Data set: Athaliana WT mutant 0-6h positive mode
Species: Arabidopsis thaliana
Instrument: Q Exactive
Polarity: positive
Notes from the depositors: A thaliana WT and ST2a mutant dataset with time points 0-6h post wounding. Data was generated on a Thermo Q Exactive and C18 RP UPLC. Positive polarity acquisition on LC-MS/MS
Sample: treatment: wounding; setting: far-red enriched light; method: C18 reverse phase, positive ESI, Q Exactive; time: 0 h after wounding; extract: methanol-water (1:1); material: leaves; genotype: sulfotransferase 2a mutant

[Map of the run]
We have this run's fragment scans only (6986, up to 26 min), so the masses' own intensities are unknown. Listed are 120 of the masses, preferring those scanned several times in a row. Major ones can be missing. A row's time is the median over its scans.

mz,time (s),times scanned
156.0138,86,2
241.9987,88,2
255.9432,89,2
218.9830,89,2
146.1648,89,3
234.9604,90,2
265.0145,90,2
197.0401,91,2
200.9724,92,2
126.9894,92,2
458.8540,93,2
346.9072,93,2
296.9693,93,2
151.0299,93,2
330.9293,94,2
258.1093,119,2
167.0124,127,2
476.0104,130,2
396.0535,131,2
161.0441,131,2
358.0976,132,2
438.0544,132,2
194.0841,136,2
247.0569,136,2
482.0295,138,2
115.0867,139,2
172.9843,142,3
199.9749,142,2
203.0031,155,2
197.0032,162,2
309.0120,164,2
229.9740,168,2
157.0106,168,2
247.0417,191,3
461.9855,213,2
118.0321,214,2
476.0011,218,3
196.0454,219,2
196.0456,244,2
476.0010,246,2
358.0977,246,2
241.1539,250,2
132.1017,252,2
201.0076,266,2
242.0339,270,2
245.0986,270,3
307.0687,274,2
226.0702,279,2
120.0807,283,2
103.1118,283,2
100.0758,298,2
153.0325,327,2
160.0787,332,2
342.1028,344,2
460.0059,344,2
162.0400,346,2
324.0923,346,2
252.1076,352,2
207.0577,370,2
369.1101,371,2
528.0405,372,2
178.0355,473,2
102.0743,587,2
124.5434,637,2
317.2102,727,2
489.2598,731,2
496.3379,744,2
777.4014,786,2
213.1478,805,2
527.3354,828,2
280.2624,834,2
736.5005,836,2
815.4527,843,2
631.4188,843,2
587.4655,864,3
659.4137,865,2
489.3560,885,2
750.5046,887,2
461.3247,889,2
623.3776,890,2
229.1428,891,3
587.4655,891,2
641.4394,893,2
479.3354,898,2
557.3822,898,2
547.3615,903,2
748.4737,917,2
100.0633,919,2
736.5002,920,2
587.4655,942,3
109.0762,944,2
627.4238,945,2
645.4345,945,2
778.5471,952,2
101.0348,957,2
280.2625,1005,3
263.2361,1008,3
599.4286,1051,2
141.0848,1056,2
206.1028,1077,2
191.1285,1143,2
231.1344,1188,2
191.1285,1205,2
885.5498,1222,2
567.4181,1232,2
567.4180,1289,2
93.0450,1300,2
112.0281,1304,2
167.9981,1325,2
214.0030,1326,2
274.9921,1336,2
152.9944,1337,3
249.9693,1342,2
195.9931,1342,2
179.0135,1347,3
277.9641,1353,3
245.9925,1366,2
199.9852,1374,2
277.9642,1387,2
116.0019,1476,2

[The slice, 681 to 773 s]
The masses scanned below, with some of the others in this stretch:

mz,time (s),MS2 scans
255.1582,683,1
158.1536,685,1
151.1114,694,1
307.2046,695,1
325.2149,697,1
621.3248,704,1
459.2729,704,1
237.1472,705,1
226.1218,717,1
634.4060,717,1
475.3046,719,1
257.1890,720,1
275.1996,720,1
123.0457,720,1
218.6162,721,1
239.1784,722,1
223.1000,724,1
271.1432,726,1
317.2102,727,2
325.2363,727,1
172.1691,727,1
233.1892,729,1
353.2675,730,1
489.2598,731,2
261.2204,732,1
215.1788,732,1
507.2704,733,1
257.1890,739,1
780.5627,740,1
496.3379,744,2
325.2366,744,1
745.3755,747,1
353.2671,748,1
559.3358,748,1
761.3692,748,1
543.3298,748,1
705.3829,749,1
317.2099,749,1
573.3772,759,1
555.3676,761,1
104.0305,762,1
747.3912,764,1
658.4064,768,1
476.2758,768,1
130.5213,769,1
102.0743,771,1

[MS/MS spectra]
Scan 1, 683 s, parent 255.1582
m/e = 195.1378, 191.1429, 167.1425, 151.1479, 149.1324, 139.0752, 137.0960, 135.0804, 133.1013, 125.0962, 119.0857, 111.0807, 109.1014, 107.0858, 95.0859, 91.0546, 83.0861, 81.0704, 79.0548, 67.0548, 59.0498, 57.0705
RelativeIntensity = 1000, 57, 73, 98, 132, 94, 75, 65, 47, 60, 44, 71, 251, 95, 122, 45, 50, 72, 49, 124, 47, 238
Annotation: Composition C14H23O4+; not identified further. Confidence 0.99.
Peaks:
195.1378 C12H19O2+ (C2H4O2 lost)
191.1429 C13H19O+ (CH2O2 + H2O lost)
167.1425 C11H19O+ (C3H4O3 lost)
151.1479 C11H19+
149.1324 C11H17+
139.0752 C8H11O2+
137.0960 C9H13O+
135.0804 C9H11O+
133.1013 C10H13+
125.0962 C8H13O+
119.0857 C9H11+
111.0807 C7H11O+
109.1014 C8H13+
107.0858 C8H11+
95.0859 C7H11+
91.0546 C7H7+
83.0861 C6H11+
81.0704 C6H9+
79.0548 C6H7+
67.0548 C5H7+
59.0498 C3H7O+
57.0705 C4H9+

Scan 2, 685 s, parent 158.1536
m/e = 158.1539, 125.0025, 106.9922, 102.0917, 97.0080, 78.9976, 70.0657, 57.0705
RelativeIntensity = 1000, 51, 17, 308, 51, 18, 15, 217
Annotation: C9H20NO+; most likely C9H19NO as [M+H]+. No structure assigned. Confidence 0.93.
Peaks:
158.1539 C9H20NO+ (precursor)
102.0917 C5H12NO+ (C4H8 lost)
70.0657 C4H8N+ (C5H12O lost)
57.0705 C4H9+

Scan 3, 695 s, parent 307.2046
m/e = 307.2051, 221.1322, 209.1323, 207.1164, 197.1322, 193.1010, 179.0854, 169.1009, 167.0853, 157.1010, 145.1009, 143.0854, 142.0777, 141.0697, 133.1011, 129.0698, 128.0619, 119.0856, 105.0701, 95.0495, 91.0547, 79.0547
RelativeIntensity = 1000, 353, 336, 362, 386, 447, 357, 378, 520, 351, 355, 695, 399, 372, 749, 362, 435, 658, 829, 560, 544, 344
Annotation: Tentative composition C22H27O+. Confidence 0.81.
Peaks:
307.2051 C22H27O+ (precursor)
221.1322 C17H17+ (C5H10O lost)
209.1323 C16H17+ (C6H10O lost)
207.1164 C16H15+
197.1322 C15H17+
193.1010 C15H13+
179.0854 C14H11+
169.1009 C13H13+
167.0853 C13H11+
157.1010 C12H13+
145.1009 C11H13+
143.0854 C11H11+
142.0777 C11H10+•
141.0697 C11H9+
133.1011 C10H13+
129.0698 C10H9+
128.0619 C10H8+•
119.0856 C9H11+
105.0701 C8H9+
95.0495 C6H7O+
91.0547 C7H7+
79.0547 C6H7+

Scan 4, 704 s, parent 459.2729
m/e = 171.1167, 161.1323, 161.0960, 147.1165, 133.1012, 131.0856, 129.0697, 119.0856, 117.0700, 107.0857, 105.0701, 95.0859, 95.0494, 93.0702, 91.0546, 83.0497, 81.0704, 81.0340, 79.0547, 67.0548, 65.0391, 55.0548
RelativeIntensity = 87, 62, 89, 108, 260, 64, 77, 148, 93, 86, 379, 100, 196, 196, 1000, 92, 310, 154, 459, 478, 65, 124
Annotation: Tentative composition C27H39O6+. Confidence 0.80.
Peaks:
171.1167 C13H15+
161.1323 C12H17+
161.0960 C11H13O+
147.1165 C11H15+
133.1012 C10H13+
131.0856 C10H11+
129.0697 C10H9+
119.0856 C9H11+
117.0700 C9H9+
107.0857 C8H11+
105.0701 C8H9+
95.0859 C7H11+
95.0494 C6H7O+
93.0702 C7H9+
91.0546 C7H7+
83.0497 C5H7O+
81.0704 C6H9+
81.0340 C5H5O+
79.0547 C6H7+
67.0548 C5H7+
65.0391 C5H5+
55.0548 C4H7+

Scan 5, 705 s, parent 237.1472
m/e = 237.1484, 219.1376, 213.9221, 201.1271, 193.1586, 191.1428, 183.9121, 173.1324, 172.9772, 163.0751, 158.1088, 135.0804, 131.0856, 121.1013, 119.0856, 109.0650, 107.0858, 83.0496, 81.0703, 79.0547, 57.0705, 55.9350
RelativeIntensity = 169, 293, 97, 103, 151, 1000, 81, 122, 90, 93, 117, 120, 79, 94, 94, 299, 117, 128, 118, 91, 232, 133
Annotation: Composition C14H21O3+; not identified further. Confidence 1.00.
Peaks:
237.1484 C14H21O3+ (precursor)
219.1376 C14H19O2+ (H2O lost)
201.1271 C14H17O+ (2 H2O lost)
193.1586 C13H21O+ (CO2 lost)
191.1428 C13H19O+ (CH2O2 lost)
173.1324 C13H17+ (CH2O2 + H2O lost)
163.0751 C10H11O2+ (C4H10O lost)
158.1088 C12H14+•
135.0804 C9H11O+
131.0856 C10H11+
121.1013 C9H13+
119.0856 C9H11+
109.0650 C7H9O+
107.0858 C8H11+
83.0496 C5H7O+
81.0703 C6H9+
79.0547 C6H7+
57.0705 C4H9+

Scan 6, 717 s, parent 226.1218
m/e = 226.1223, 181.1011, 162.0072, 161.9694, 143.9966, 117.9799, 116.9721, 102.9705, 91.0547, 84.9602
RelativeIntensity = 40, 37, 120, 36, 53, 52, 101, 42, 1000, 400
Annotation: Tentative composition C15H16NO+. Confidence 0.82.
Peaks:
226.1223 C15H16NO+ (precursor)
91.0547 C7H7+

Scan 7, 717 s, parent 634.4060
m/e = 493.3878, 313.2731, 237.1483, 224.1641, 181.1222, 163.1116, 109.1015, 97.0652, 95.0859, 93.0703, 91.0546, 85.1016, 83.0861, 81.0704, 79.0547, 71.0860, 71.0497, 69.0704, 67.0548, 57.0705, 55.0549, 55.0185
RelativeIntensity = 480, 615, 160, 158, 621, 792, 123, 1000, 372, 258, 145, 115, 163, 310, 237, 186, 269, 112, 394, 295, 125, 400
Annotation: Tentative composition C32H61NO9P+.
Peaks:
237.1483 C14H21O3+
224.1641 C13H22NO2+
181.1222 C11H17O2+
163.1116 C11H15O+
109.1015 C8H13+
97.0652 C6H9O+
95.0859 C7H11+
93.0703 C7H9+
91.0546 C7H7+
85.1016 C6H13+
83.0861 C6H11+
81.0704 C6H9+
79.0547 C6H7+
71.0860 C5H11+
71.0497 C4H7O+
69.0704 C5H9+
67.0548 C5H7+
57.0705 C4H9+
55.0549 C4H7+
55.0185 C3H3O+

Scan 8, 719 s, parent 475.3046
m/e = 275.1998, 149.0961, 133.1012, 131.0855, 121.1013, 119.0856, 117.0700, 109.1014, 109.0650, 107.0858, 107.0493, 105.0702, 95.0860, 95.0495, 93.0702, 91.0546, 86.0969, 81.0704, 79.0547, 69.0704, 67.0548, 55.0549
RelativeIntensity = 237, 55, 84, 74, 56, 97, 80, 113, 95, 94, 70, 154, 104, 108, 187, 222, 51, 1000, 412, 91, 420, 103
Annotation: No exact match. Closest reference: [(2E,6Z,10Z)-7,11-bis(acetyloxymethyl)-3,15-dimethylhexadeca-2,6,10,14-tetraenyl] acetate, CC(=O)OCC=C(C)CCC=C(CCC=C(CCC=C(C)C)COC(C)=O)COC(C)=O ([M+H]+ 449.2898), shifted by +26.0157 (+C2H2). Ion C28H43O6+, neutral C28H42O6. The link is tentative.
Peaks:
149.0961 C10H13O+
133.1012 C10H13+
131.0855 C10H11+
121.1013 C9H13+
119.0856 C9H11+
117.0700 C9H9+
109.0650 C7H9O+
107.0858 C8H11+
107.0493 C7H7O+
105.0702 C8H9+
95.0860 C7H11+
95.0495 C6H7O+
93.0702 C7H9+
91.0546 C7H7+
81.0704 C6H9+
79.0547 C6H7+
69.0704 C5H9+
67.0548 C5H7+
55.0549 C4H7+

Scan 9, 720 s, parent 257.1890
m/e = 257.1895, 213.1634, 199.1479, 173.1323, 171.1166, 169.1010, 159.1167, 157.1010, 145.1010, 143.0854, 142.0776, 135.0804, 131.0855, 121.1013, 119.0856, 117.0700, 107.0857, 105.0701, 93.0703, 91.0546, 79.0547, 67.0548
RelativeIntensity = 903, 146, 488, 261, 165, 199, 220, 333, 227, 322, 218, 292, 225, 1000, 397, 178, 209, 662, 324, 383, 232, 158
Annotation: Composition C18H25O+; not identified further. Confidence 1.00.
Peaks:
257.1895 C18H25O+ (precursor)
213.1634 C16H21+ (C2H4O lost)
199.1479 C15H19+ (C3H6O lost)
173.1323 C13H17+ (C5H8O lost)
171.1166 C13H15+ (C5H10O lost)
169.1010 C13H13+ (C5H12O lost)
159.1167 C12H15+ (C6H10O lost)
157.1010 C12H13+
145.1010 C11H13+
143.0854 C11H11+
142.0776 C11H10+•
135.0804 C9H11O+
131.0855 C10H11+
121.1013 C9H13+
119.0856 C9H11+
117.0700 C9H9+
107.0857 C8H11+
105.0701 C8H9+
93.0703 C7H9+
91.0546 C7H7+
79.0547 C6H7+
67.0548 C5H7+

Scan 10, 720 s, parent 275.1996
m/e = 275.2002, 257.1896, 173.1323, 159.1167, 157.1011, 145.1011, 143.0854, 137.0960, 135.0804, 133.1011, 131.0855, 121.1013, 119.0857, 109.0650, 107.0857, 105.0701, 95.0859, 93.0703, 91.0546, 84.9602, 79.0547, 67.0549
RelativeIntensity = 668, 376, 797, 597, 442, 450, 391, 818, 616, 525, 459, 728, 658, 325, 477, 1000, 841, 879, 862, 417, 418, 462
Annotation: Composition C18H27O2+; not identified further. Confidence 1.00.
Peaks:
275.2002 C18H27O2+ (precursor)
257.1896 C18H25O+ (H2O lost)
173.1323 C13H17+
159.1167 C12H15+
157.1011 C12H13+
145.1011 C11H13+
143.0854 C11H11+
137.0960 C9H13O+
135.0804 C9H11O+
133.1011 C10H13+
131.0855 C10H11+
121.1013 C9H13+
119.0857 C9H11+
109.0650 C7H9O+
107.0857 C8H11+
105.0701 C8H9+
95.0859 C7H11+
93.0703 C7H9+
91.0546 C7H7+
79.0547 C6H7+
67.0549 C5H7+

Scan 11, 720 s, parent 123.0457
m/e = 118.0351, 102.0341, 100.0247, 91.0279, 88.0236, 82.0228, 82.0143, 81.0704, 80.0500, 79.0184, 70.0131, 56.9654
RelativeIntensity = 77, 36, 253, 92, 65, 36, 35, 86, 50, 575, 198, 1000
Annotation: By mass alone: 79.0184 C5H3O+. No formula scored well. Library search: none.

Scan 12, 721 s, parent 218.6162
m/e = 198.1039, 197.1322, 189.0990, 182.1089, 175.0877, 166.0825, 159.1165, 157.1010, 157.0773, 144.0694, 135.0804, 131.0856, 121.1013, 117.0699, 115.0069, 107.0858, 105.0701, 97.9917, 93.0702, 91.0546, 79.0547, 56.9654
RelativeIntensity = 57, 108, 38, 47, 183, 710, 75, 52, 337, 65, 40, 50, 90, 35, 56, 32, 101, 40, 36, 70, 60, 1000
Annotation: No formula scored well. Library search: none.

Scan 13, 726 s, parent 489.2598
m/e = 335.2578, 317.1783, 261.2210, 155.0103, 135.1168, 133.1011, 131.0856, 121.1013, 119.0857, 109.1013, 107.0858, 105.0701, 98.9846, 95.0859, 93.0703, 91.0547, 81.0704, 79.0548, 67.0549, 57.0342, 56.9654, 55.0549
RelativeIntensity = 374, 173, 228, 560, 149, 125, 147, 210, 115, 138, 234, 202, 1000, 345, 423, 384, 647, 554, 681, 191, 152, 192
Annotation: Tentative composition C24H42O8P+. Confidence 0.52.
Peaks:
335.2578 C21H35O3+
261.2210 C18H29O+
155.0103 C3H8O5P+
135.1168 C10H15+
133.1011 C10H13+
131.0856 C10H11+
121.1013 C9H13+
119.0857 C9H11+
109.1013 C8H13+
107.0858 C8H11+
105.0701 C8H9+
98.9846 H4O4P+
95.0859 C7H11+
93.0703 C7H9+
91.0547 C7H7+
81.0704 C6H9+
79.0548 C6H7+
67.0549 C5H7+
57.0342 C3H5O+
55.0549 C4H7+

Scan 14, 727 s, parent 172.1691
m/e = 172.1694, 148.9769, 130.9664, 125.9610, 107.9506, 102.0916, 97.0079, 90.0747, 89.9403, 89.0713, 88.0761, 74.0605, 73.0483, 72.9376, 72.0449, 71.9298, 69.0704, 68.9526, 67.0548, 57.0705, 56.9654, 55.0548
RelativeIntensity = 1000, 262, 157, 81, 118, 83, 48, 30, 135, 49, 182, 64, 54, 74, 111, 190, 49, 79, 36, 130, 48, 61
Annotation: C10H22NO+; most likely C10H21NO as [M+H]+. No structure assigned.

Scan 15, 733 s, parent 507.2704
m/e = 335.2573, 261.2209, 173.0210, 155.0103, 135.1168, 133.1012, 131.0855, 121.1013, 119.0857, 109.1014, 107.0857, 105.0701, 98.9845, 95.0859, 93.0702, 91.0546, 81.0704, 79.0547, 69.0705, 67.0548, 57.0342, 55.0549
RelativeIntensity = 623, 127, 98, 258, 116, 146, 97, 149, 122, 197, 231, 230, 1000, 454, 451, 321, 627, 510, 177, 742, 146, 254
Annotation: Likely the lipid LPG 18:3 (C24H43O9P, [M+H]+). Confidence 0.89.
Peaks:
261.2209 C18H29O+
173.0210 C3H10O6P+
155.0103 C3H8O5P+
135.1168 C10H15+
133.1012 C10H13+
131.0855 C10H11+
121.1013 C9H13+
119.0857 C9H11+
109.1014 C8H13+
107.0857 C8H11+
105.0701 C8H9+
98.9845 H4O4P+
95.0859 C7H11+
93.0702 C7H9+
91.0546 C7H7+
81.0704 C6H9+
79.0547 C6H7+
69.0705 C5H9+
67.0548 C5H7+
57.0342 C3H5O+
55.0549 C4H7+

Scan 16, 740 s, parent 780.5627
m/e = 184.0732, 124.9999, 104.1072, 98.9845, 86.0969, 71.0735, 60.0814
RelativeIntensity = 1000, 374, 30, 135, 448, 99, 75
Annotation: By mass alone: 86.0969 C5H12N+, 60.0814 C3H10N+. No formula scored well. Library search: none.

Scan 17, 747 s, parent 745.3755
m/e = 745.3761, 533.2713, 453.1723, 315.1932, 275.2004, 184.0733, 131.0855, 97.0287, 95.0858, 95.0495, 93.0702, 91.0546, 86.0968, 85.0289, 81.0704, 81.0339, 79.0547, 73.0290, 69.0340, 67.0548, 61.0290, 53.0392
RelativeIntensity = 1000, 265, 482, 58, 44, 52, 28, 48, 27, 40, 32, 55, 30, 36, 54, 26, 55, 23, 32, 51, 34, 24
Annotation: By mass alone: 131.0855 C10H11+, 97.0287 C5H5O2+, 95.0858 C7H11+, 95.0495 C6H7O+, 93.0702 C7H9+, 91.0546 C7H7+, 86.0968 C5H12N+, 85.0289 C4H5O2+, 81.0704 C6H9+, 81.0339 C5H5O+, 79.0547 C6H7+, 69.0340 C4H5O+, 67.0548 C5H7+, 61.0290 C2H5O2+, 53.0392 C4H5+. Formula candidates: C38H58NaO13+, score 0.12. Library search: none.

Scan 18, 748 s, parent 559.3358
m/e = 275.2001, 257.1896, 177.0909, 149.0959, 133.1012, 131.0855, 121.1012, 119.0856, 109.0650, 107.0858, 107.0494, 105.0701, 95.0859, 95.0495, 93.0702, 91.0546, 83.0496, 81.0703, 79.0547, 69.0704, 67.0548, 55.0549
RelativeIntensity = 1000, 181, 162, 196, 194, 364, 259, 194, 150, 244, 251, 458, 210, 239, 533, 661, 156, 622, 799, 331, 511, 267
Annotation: By mass alone: 133.1012 C10H13+, 131.0855 C10H11+, 121.1012 C9H13+, 119.0856 C9H11+, 109.0650 C7H9O+, 107.0858 C8H11+, 107.0494 C7H7O+, 105.0701 C8H9+, 95.0859 C7H11+, 95.0495 C6H7O+, 93.0702 C7H9+, 91.0546 C7H7+, 83.0496 C5H7O+, 81.0703 C6H9+, 79.0547 C6H7+, 69.0704 C5H9+, 67.0548 C5H7+, 55.0549 C4H7+. Possible markers: 91.0546 (benzyl or tropylium). Formula candidates: C31H47N2O7+, score 0.49. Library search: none.

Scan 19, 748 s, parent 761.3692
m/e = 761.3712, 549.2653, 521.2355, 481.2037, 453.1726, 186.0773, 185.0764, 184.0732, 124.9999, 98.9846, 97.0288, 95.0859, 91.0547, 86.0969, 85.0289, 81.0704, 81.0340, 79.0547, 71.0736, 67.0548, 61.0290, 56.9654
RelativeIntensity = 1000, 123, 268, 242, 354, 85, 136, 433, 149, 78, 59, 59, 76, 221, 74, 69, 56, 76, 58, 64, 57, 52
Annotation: By mass alone: 97.0288 C5H5O2+, 95.0859 C7H11+, 91.0547 C7H7+, 86.0969 C5H12N+, 85.0289 C4H5O2+, 81.0704 C6H9+, 81.0340 C5H5O+, 79.0547 C6H7+, 67.0548 C5H7+, 61.0290 C2H5O2+. Possible markers: 91.0547 (benzyl or tropylium). No formula scored well. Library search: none.

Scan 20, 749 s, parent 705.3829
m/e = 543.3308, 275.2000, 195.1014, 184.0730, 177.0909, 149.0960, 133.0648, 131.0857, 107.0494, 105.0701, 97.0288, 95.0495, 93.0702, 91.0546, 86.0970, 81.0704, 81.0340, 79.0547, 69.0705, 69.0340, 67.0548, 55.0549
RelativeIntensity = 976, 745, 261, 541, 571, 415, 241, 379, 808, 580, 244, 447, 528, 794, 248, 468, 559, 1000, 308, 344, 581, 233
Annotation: By mass alone: 131.0857 C10H11+, 107.0494 C7H7O+, 105.0701 C8H9+, 97.0288 C5H5O2+, 95.0495 C6H7O+, 93.0702 C7H9+, 91.0546 C7H7+, 86.0970 C5H12N+, 81.0704 C6H9+, 81.0340 C5H5O+, 79.0547 C6H7+, 69.0705 C5H9+, 69.0340 C4H5O+, 67.0548 C5H7+, 55.0549 C4H7+. Possible markers: 91.0546 (benzyl or tropylium). No formula scored well. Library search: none.

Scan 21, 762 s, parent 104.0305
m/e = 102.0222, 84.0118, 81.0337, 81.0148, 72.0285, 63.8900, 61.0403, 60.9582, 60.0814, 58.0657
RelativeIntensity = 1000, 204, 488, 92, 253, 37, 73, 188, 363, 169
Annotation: No formula scored well. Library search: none.

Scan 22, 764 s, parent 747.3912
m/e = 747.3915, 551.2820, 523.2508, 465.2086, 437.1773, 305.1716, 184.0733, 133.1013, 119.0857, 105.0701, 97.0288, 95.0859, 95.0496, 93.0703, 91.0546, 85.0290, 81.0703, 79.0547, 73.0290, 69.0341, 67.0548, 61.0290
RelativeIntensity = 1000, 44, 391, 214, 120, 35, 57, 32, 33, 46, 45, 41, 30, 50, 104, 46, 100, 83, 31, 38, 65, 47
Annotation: Tentative composition C38H60NaO13+. Confidence 0.58.
Ranked candidates for C38H60O13 [M+Na]+:
21% CCCCCCC(=O)OC1C(=CC(=O)OC)CC2CC(C(C)O)OC(=O)CC(O)CC3CCCC(CC4CCOC(C=CC(C)(C)C1(O)O2)O4)O3
8% CCCCCCCC(=O)OC1C(=CC(=O)OC)CC2CC(CO)OC(=O)CCC(O)C3CCCC(CC4CCOC(C=CC(C)(C)C1(O)O2)O4)O3
71% not listed
Peaks:
747.3915 C38H60NaO13+ (precursor)
551.2820 C27H44NaO10+
523.2508 C25H40NaO10+
133.1013 C10H13+
119.0857 C9H11+
105.0701 C8H9+
97.0288 C5H5O2+
95.0859 C7H11+
95.0496 C6H7O+
93.0703 C7H9+
91.0546 C7H7+
85.0290 C4H5O2+
81.0703 C6H9+
79.0547 C6H7+
73.0290 C3H5O2+
69.0341 C4H5O+
67.0548 C5H7+
61.0290 C2H5O2+

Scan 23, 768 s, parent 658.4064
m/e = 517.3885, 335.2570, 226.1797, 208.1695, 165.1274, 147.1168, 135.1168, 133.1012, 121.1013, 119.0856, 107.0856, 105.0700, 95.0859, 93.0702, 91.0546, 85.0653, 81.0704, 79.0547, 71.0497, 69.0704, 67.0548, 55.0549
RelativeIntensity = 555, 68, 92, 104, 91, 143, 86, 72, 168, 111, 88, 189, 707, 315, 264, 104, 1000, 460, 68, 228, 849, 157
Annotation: Tentative composition C34H61NO9P+. Confidence 0.55.
Peaks:
517.3885 C32H53O5+
208.1695 C13H22NO+
165.1274 C11H17O+
147.1168 C11H15+
135.1168 C10H15+
133.1012 C10H13+
121.1013 C9H13+
119.0856 C9H11+
107.0856 C8H11+
105.0700 C8H9+
95.0859 C7H11+
93.0702 C7H9+
91.0546 C7H7+
85.0653 C5H9O+
81.0704 C6H9+
79.0547 C6H7+
71.0497 C4H7O+
69.0704 C5H9+
67.0548 C5H7+
55.0549 C4H7+

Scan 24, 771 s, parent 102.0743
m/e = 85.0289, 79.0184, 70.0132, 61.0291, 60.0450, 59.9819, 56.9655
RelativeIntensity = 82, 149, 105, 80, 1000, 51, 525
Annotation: No formula scored well. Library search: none.

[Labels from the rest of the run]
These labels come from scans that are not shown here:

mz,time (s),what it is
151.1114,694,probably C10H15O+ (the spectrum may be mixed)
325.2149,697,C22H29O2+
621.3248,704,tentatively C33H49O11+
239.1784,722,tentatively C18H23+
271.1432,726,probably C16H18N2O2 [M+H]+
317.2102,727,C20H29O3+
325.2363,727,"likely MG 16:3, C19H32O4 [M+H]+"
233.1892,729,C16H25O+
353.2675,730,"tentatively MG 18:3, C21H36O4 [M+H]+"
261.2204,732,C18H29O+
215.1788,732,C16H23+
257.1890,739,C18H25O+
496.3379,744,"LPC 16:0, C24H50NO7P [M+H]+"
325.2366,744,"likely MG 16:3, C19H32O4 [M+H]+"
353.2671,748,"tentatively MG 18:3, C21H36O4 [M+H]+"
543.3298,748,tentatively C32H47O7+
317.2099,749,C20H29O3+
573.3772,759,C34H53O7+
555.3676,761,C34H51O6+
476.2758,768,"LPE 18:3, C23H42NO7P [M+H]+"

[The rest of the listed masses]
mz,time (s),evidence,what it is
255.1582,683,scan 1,C14H23O4+
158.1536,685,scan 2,probably C9H19NO [M+H]+
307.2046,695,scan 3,tentatively C22H27O+
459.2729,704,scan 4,tentatively C27H39O6+
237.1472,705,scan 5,C14H21O3+
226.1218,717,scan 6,tentatively C15H16NO+
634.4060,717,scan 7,tentatively C32H61NO9P+
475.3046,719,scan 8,probably C28H42O6 [M+H]+
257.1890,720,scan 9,C18H25O+
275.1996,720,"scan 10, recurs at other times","C18H27O2+ (perhaps background, or a peak's tail)"
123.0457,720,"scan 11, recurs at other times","unassigned (perhaps background, or a peak's tail)"
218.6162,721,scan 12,unassigned
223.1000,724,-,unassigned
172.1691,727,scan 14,probably C10H21NO [M+H]+
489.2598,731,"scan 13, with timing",probably [M+H-H2O]+ of the molecule that gives 507.2704 (likely LPG 18:3)
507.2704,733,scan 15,"likely LPG 18:3, C24H43O9P [M+H]+"
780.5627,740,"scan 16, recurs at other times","unassigned (perhaps background, or a peak's tail)"
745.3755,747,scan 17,unassigned
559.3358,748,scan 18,unassigned
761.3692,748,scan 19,unassigned
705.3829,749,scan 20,unassigned
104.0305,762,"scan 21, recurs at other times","unassigned (perhaps background, or a peak's tail)"
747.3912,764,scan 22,tentatively C38H60NaO13+
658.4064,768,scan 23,tentatively C34H61NO9P+
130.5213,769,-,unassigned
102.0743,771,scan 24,unassigned

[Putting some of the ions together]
- At 733 s, 2 masses probably come from one molecule, likely LPG 18:3 (C24H43O9P): 507.2704 [M+H]+ and 489.2598 [M+H-H2O]+.